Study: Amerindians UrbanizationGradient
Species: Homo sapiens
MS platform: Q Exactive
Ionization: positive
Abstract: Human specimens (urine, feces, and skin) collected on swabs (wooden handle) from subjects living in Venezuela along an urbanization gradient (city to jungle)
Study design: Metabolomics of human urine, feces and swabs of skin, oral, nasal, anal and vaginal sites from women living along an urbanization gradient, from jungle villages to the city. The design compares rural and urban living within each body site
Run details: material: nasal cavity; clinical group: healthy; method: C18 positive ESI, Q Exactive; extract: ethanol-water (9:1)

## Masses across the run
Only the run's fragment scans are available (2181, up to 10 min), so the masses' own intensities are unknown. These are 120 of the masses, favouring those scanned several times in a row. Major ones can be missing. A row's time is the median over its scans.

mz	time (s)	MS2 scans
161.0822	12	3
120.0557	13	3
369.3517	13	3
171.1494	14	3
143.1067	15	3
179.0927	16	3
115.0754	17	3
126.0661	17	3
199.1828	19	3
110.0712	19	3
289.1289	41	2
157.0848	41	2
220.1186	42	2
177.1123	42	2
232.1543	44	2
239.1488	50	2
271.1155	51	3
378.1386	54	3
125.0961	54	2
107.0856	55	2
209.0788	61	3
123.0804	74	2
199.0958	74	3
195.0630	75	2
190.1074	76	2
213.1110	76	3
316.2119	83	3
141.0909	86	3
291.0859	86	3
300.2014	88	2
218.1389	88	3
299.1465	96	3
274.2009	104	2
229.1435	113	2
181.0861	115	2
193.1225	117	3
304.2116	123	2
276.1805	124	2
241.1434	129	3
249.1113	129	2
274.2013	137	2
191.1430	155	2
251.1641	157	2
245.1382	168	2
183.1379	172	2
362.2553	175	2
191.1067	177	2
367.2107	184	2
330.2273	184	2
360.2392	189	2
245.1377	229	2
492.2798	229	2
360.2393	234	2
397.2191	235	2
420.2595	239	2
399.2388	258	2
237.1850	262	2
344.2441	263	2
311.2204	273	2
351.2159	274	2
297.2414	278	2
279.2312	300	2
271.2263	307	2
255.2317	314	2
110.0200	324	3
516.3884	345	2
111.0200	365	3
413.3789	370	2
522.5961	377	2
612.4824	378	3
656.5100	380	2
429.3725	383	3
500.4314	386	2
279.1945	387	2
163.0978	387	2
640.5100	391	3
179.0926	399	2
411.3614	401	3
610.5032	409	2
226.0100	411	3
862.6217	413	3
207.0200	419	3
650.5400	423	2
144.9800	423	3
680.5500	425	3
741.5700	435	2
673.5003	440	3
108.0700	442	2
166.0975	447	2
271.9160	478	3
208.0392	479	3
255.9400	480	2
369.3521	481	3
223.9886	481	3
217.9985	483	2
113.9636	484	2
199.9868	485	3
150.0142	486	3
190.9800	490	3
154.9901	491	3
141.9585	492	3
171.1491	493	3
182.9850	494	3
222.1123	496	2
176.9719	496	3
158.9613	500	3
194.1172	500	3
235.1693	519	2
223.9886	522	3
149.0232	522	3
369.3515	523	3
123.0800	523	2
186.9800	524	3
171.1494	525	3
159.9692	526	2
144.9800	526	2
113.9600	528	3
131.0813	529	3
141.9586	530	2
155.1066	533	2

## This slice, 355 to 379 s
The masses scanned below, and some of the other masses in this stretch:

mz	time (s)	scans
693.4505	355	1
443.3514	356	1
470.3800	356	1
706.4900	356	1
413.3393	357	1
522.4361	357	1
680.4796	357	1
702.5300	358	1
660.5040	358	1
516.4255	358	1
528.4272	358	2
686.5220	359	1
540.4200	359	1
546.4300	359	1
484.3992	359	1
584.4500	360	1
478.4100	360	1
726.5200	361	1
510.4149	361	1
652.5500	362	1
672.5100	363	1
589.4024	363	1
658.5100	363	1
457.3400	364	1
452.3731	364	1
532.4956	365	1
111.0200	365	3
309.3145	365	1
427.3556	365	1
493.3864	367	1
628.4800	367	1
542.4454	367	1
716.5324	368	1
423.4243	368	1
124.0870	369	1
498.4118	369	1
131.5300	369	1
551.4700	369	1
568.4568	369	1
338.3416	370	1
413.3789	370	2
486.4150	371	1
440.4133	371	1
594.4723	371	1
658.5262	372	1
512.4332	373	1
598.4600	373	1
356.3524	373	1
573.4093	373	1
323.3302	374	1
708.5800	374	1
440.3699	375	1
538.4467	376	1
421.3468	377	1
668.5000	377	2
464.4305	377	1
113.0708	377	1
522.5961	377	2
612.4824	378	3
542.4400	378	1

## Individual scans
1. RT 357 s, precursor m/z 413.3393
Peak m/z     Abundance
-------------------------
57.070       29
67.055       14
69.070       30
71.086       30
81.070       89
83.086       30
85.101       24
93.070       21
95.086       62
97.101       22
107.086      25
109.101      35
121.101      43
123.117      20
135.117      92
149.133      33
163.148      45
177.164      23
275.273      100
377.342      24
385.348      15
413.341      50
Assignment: Fragment formulas: 275.273 C20H35+, 135.117 C10H15+. Ion formula C28H45O2+; adduct and structure open.

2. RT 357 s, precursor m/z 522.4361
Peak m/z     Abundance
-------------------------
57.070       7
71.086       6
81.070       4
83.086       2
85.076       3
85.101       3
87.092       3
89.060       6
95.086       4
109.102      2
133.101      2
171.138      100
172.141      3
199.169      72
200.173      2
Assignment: Fragment formulas: 199.169 C12H23O2+, 171.138 C10H19O2+, 57.070 C4H9+. Best ion formula, uncertain: C28H60NO7+.
Ranked candidates for C28H56O7 [M+NH4]+: CCCCCCCCCC(=O)OCCOCCOCCOCCOCCOCCCCCCCC: 0.37; CCCCCCCCCCOCCOCCOCCOCCOCCOC(=O)CCCCCCC: 0.10; none of these: 0.53

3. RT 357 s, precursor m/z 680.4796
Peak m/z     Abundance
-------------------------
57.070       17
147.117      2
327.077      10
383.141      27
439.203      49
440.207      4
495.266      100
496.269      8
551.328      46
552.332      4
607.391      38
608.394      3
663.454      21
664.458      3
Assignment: Neutral losses: NH3 to 663.454. Peaks explained: 663.454 C42H64O4P+, 607.391 C38H56O4P+, 551.328 C34H48O4P+, 495.266 C30H40O4P+, 439.203 C26H32O4P+, 383.141 C22H24O4P+. [M+NH4]+ of C42H63O4P, probably Tris(2,4-di-tert-butylphenyl)phosphate, CC(C)(C)c1ccc(OP(=O)(Oc2ccc(C(C)(C)C)cc2C(C)(C)C)Oc2ccc(C(C)(C)C)cc2C(C)(C)C)c(C(C)(C)C)c1. Class: Organic phosphoric acids and derivatives.
Ranked candidates for C42H63O4P [M+NH4]+: Tris(2,4-di-tert-butylphenyl)phosphate, CC(C)(C)c1ccc(OP(=O)(Oc2ccc(C(C)(C)C)cc2C(C)(C)C)Oc2ccc(C(C)(C)C)cc2C(C)(C)C)c(C(C)(C)C)c1: 0.86; none of these: 0.14

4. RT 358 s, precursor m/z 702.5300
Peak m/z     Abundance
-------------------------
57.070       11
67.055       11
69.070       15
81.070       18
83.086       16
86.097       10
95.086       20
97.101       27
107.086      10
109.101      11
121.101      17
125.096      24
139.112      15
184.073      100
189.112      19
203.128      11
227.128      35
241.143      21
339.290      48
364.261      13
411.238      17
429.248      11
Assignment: Fragments with one fitting formula: 97.101 C7H13+, 95.086 C7H11+, 83.086 C6H11+, 81.070 C6H9+, 69.070 C5H9+. No confident formula. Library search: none.

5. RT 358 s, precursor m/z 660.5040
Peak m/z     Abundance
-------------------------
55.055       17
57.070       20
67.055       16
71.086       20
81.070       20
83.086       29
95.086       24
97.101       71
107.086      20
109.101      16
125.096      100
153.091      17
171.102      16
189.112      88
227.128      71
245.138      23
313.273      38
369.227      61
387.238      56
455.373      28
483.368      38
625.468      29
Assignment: Neutral losses: H2O + NH3 to 625.468. Fragment formulas: 227.128 C12H19O4+, 189.112 C9H17O4+. Best ion formula, uncertain: C36H70NO9+.

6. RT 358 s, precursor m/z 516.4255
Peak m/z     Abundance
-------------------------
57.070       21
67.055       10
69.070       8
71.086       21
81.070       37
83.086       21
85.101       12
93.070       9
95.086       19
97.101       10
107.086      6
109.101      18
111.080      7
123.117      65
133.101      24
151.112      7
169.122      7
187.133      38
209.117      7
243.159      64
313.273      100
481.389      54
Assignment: Neutral losses: H2O + NH3 to 481.389. Peaks explained: 481.389 C29H53O5+, 313.273 C19H37O3+, 243.159 C13H23O4+, 187.133 C10H19O3+, 123.117 C9H15+, 81.070 C6H9+. Best ion formula, uncertain: C29H58NO6+.

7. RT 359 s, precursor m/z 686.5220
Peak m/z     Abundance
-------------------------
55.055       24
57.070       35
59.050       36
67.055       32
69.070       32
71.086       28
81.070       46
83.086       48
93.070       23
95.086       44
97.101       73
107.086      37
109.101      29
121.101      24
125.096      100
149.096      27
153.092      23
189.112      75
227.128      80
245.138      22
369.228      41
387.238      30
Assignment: Assigned ions: 227.128 C12H19O4+, 189.112 C9H17O4+. Best ion formula, uncertain: C38H72NO9+.

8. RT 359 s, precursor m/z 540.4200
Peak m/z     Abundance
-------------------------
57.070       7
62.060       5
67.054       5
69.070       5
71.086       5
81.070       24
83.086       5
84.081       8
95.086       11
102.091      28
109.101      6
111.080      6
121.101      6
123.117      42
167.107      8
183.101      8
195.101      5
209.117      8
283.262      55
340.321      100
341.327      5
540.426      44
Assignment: Fragments with one fitting formula: 123.117 C9H15+, 95.086 C7H11+, 84.081 C5H10N+, 81.070 C6H9+, 57.070 C4H9+. No confident formula. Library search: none.

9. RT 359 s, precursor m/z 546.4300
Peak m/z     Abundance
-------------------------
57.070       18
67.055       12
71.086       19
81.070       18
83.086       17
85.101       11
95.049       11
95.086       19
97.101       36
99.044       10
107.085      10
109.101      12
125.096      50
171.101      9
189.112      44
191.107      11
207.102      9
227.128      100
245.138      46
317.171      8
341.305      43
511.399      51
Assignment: Fragments with one fitting formula: 97.101 C7H13+, 95.086 C7H11+, 81.070 C6H9+, 71.086 C5H11+, 57.070 C4H9+. No confident formula. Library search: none.

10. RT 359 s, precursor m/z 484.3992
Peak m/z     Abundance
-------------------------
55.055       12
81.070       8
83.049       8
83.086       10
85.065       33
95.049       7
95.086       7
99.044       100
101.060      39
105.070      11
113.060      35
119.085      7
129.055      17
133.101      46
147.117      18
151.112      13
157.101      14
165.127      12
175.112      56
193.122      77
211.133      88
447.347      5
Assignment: Assigned ions: 211.133 C12H19O3+, 193.122 C12H17O2+, 175.112 C12H15O+, 113.060 C6H9O2+, 101.060 C5H9O2+, 99.044 C5H7O2+. C28H54NO5+; most likely C28H50O5 as [M+NH4]+. No structure assigned.

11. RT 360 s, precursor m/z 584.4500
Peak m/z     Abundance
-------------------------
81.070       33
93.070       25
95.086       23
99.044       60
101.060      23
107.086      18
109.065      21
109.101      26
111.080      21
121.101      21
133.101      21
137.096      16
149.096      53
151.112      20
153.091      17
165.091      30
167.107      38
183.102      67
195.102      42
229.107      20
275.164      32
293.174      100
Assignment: Peaks explained: 293.174 C17H25O4+, 195.102 C11H15O3+, 183.102 C10H15O3+, 167.107 C10H15O2+, 149.096 C10H13O+, 99.044 C5H7O2+. Best ion formula, uncertain: C33H62NO7+.

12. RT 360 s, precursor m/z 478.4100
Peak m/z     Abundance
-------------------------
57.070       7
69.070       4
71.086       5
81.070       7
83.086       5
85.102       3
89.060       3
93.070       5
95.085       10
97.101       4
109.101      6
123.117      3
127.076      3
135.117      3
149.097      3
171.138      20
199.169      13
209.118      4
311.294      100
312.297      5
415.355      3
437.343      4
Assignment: Fragments: 199.169 C12H23O2+, 171.138 C10H19O2+, 95.085 C7H11+. C26H56NO6+; most likely C26H52O6 as [M+NH4]+. No structure assigned.

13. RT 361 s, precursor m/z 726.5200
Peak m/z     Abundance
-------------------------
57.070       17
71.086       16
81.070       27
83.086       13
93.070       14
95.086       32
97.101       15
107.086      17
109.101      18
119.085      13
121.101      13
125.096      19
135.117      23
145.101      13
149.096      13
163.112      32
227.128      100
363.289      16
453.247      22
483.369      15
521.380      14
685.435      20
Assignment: Assigned product ions: 227.128 C12H19O4+, 163.112 C11H15O+. C40H72NO10+; most likely C40H68O10 as [M+NH4]+. No structure assigned.

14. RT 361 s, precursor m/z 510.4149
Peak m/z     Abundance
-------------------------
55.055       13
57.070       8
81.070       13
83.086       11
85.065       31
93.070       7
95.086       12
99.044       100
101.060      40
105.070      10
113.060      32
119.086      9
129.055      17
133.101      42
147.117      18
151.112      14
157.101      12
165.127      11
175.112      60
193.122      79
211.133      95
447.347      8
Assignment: Fragments: 211.133 C12H19O3+, 99.044 C5H7O2+. C30H56NO5+; most likely C30H52O5 as [M+NH4]+. No structure assigned.

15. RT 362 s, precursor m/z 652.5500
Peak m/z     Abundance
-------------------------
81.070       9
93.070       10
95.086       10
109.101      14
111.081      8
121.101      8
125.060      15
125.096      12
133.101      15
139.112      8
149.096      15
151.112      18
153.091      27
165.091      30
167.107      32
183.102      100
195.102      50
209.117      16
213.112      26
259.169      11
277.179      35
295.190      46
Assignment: Fragments: 295.190 C17H27O4+, 195.102 C11H15O3+, 183.102 C10H15O3+. Best ion formula, uncertain: C39H74NO6+.

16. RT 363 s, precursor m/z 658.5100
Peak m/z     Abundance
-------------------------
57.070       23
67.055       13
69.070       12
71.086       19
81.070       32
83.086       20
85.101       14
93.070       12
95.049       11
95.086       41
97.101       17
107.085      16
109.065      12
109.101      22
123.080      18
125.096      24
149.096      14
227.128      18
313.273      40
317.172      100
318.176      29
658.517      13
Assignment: Fragments with one fitting formula: 109.101 C8H13+, 95.086 C7H11+, 83.086 C6H11+, 81.070 C6H9+, 57.070 C4H9+. No confident formula. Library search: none.

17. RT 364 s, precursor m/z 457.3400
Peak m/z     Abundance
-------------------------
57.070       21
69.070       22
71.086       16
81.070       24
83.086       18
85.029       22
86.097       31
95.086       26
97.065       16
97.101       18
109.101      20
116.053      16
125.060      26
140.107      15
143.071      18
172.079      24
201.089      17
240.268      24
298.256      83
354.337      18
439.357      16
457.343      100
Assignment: Fragments with one fitting formula: 95.086 C7H11+, 86.097 C5H12N+, 85.029 C4H5O2+, 81.070 C6H9+, 69.070 C5H9+. Commonly read as 86.097 (leucine or isoleucine immonium), though other structures fit. No confident formula. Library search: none.

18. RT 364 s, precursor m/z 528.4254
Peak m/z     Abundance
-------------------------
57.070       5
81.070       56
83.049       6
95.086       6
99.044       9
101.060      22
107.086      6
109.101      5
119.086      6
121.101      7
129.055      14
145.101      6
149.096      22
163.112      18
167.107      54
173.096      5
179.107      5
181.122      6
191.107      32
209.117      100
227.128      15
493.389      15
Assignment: Fragment formulas: 209.117 C12H17O3+, 167.107 C10H15O2+, 81.070 C6H9+. Ion formula C30H58NO6+; adduct and structure open.

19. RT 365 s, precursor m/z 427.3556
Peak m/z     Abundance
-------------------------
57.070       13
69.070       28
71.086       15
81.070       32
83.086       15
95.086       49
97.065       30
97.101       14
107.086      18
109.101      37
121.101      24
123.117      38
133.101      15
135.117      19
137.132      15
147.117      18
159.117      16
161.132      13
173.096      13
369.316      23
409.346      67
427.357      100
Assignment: Assigned product ions: 409.346 C29H45O+, 123.117 C9H15+, 109.101 C8H13+, 97.065 C6H9O+, 95.086 C7H11+, 81.070 C6H9+. Ion formula C29H47O2+; adduct and structure open.

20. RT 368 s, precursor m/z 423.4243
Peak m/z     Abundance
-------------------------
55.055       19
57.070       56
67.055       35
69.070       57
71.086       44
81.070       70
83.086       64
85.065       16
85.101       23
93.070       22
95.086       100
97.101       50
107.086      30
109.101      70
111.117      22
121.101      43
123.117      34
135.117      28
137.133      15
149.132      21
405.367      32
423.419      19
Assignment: Fragments with one fitting formula: 109.101 C8H13+, 95.086 C7H11+, 83.086 C6H11+, 81.070 C6H9+, 69.070 C5H9+. No confident formula. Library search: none.

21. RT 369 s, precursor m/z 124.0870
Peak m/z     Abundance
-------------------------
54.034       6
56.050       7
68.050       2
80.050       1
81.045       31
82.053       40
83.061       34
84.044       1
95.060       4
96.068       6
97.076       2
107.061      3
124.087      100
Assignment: Fragment formulas: 83.061 C4H7N2+, 81.045 C4H5N2+, 56.050 C3H6N+, 54.034 C3H4N+. Ion formula C6H10N3+; adduct and structure open.

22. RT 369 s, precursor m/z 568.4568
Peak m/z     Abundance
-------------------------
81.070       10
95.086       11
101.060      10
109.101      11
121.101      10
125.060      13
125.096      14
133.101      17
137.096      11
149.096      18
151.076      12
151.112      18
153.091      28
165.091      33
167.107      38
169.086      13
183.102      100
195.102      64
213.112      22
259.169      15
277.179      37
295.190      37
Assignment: Fragments: 295.190 C17H27O4+, 277.179 C17H25O3+, 195.102 C11H15O3+, 183.102 C10H15O3+, 167.107 C10H15O2+, 165.091 C10H13O2+. C33H62NO6+; most likely C33H58O6 as [M+NH4]+. No structure assigned.

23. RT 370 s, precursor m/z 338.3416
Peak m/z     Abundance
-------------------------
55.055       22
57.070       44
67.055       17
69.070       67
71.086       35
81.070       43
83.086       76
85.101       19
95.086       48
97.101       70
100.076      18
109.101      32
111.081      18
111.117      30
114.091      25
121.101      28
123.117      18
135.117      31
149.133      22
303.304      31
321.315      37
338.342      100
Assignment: Assigned ions: 97.101 C7H13+, 95.086 C7H11+, 83.086 C6H11+, 81.070 C6H9+, 69.070 C5H9+, 57.070 C4H9+. Ion formula C22H44NO+; adduct and structure open. Class: Fatty Acyls.

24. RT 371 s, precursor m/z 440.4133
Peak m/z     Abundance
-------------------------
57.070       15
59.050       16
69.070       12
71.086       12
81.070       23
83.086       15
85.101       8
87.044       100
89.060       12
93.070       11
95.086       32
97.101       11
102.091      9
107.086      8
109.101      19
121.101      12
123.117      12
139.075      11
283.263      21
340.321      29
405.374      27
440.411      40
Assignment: Fragment formulas: 95.086 C7H11+, 87.044 C4H7O2+. Ion formula C27H54NO3+; adduct and structure open.

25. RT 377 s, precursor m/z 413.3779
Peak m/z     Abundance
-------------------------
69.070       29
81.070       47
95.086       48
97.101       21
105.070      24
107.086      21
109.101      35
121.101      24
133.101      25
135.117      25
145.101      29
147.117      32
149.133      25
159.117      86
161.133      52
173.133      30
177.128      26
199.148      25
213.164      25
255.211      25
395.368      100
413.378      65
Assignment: Assigned ions: 395.368 C29H47+, 161.133 C12H17+, 159.117 C12H15+, 109.101 C8H13+, 95.086 C7H11+, 81.070 C6H9+. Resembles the [M+H-H2O]+ spectrum of 7alpha-Hydroxycholesterol (CC(C)CCCC(C)C1CCC2C3C(O)C=C4CC(O)CCC4(C)C3CCC12C, m/z 385.3465); the precursor differs by +C2H4. Ion formula C29H49O+.

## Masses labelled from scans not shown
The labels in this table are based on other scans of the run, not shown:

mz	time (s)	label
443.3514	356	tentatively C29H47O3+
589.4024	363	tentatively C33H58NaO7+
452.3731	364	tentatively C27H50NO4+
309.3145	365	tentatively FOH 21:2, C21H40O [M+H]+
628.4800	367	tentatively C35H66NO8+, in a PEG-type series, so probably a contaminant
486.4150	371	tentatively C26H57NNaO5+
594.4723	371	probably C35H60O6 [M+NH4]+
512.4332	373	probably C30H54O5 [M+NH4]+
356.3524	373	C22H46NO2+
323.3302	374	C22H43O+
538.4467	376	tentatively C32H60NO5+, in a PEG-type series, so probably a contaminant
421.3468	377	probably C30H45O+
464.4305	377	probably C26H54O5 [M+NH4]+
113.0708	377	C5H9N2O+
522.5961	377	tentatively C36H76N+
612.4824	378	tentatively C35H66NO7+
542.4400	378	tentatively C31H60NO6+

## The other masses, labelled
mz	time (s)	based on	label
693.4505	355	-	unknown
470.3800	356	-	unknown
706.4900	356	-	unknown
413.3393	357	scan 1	C28H45O2+
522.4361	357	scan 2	tentatively C28H60NO7+
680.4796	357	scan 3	likely Tris(2,4-di-tert-butylphenyl)phosphate, C42H63O4P [M+NH4]+, usually a lab contaminant
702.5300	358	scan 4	unknown
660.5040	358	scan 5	tentatively C36H70NO9+
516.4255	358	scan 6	tentatively C29H58NO6+
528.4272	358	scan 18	C30H58NO6+
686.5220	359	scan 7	tentatively C38H72NO9+
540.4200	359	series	likely an ethoxylated polymer, one of a series with steps of C2H4O
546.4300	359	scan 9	unknown
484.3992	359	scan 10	probably C28H50O5 [M+NH4]+
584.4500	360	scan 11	tentatively C33H62NO7+, in a PEG-type series, so probably a contaminant
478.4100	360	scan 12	probably C26H52O6 [M+NH4]+
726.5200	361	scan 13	probably C40H68O10 [M+NH4]+
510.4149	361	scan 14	probably C30H52O5 [M+NH4]+
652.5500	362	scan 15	tentatively C39H74NO6+
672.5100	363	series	likely an ethoxylated polymer, one of a series with steps of C2H4O
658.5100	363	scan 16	unknown
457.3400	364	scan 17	unknown
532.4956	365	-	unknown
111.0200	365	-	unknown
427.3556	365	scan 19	C29H47O2+
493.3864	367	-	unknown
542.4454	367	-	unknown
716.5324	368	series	likely an ethoxylated polymer, one of a series with steps of C2H4O
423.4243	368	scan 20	unknown
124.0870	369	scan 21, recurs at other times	C6H10N3+ (perhaps background, or a peak's tail)
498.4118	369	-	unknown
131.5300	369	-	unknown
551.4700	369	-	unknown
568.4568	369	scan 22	probably C33H58O6 [M+NH4]+
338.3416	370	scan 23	C22H44NO+
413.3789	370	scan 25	C29H49O+
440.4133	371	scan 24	C27H54NO3+
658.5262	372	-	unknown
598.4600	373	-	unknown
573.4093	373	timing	probably [M+Na]+ of the molecule that gives 568.4568 (C33H58O6)
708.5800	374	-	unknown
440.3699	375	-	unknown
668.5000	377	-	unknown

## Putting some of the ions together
- At 369 s, 2 masses probably come from one molecule, C33H58O6: 568.4568 [M+NH4]+ and 573.4093 [M+Na]+.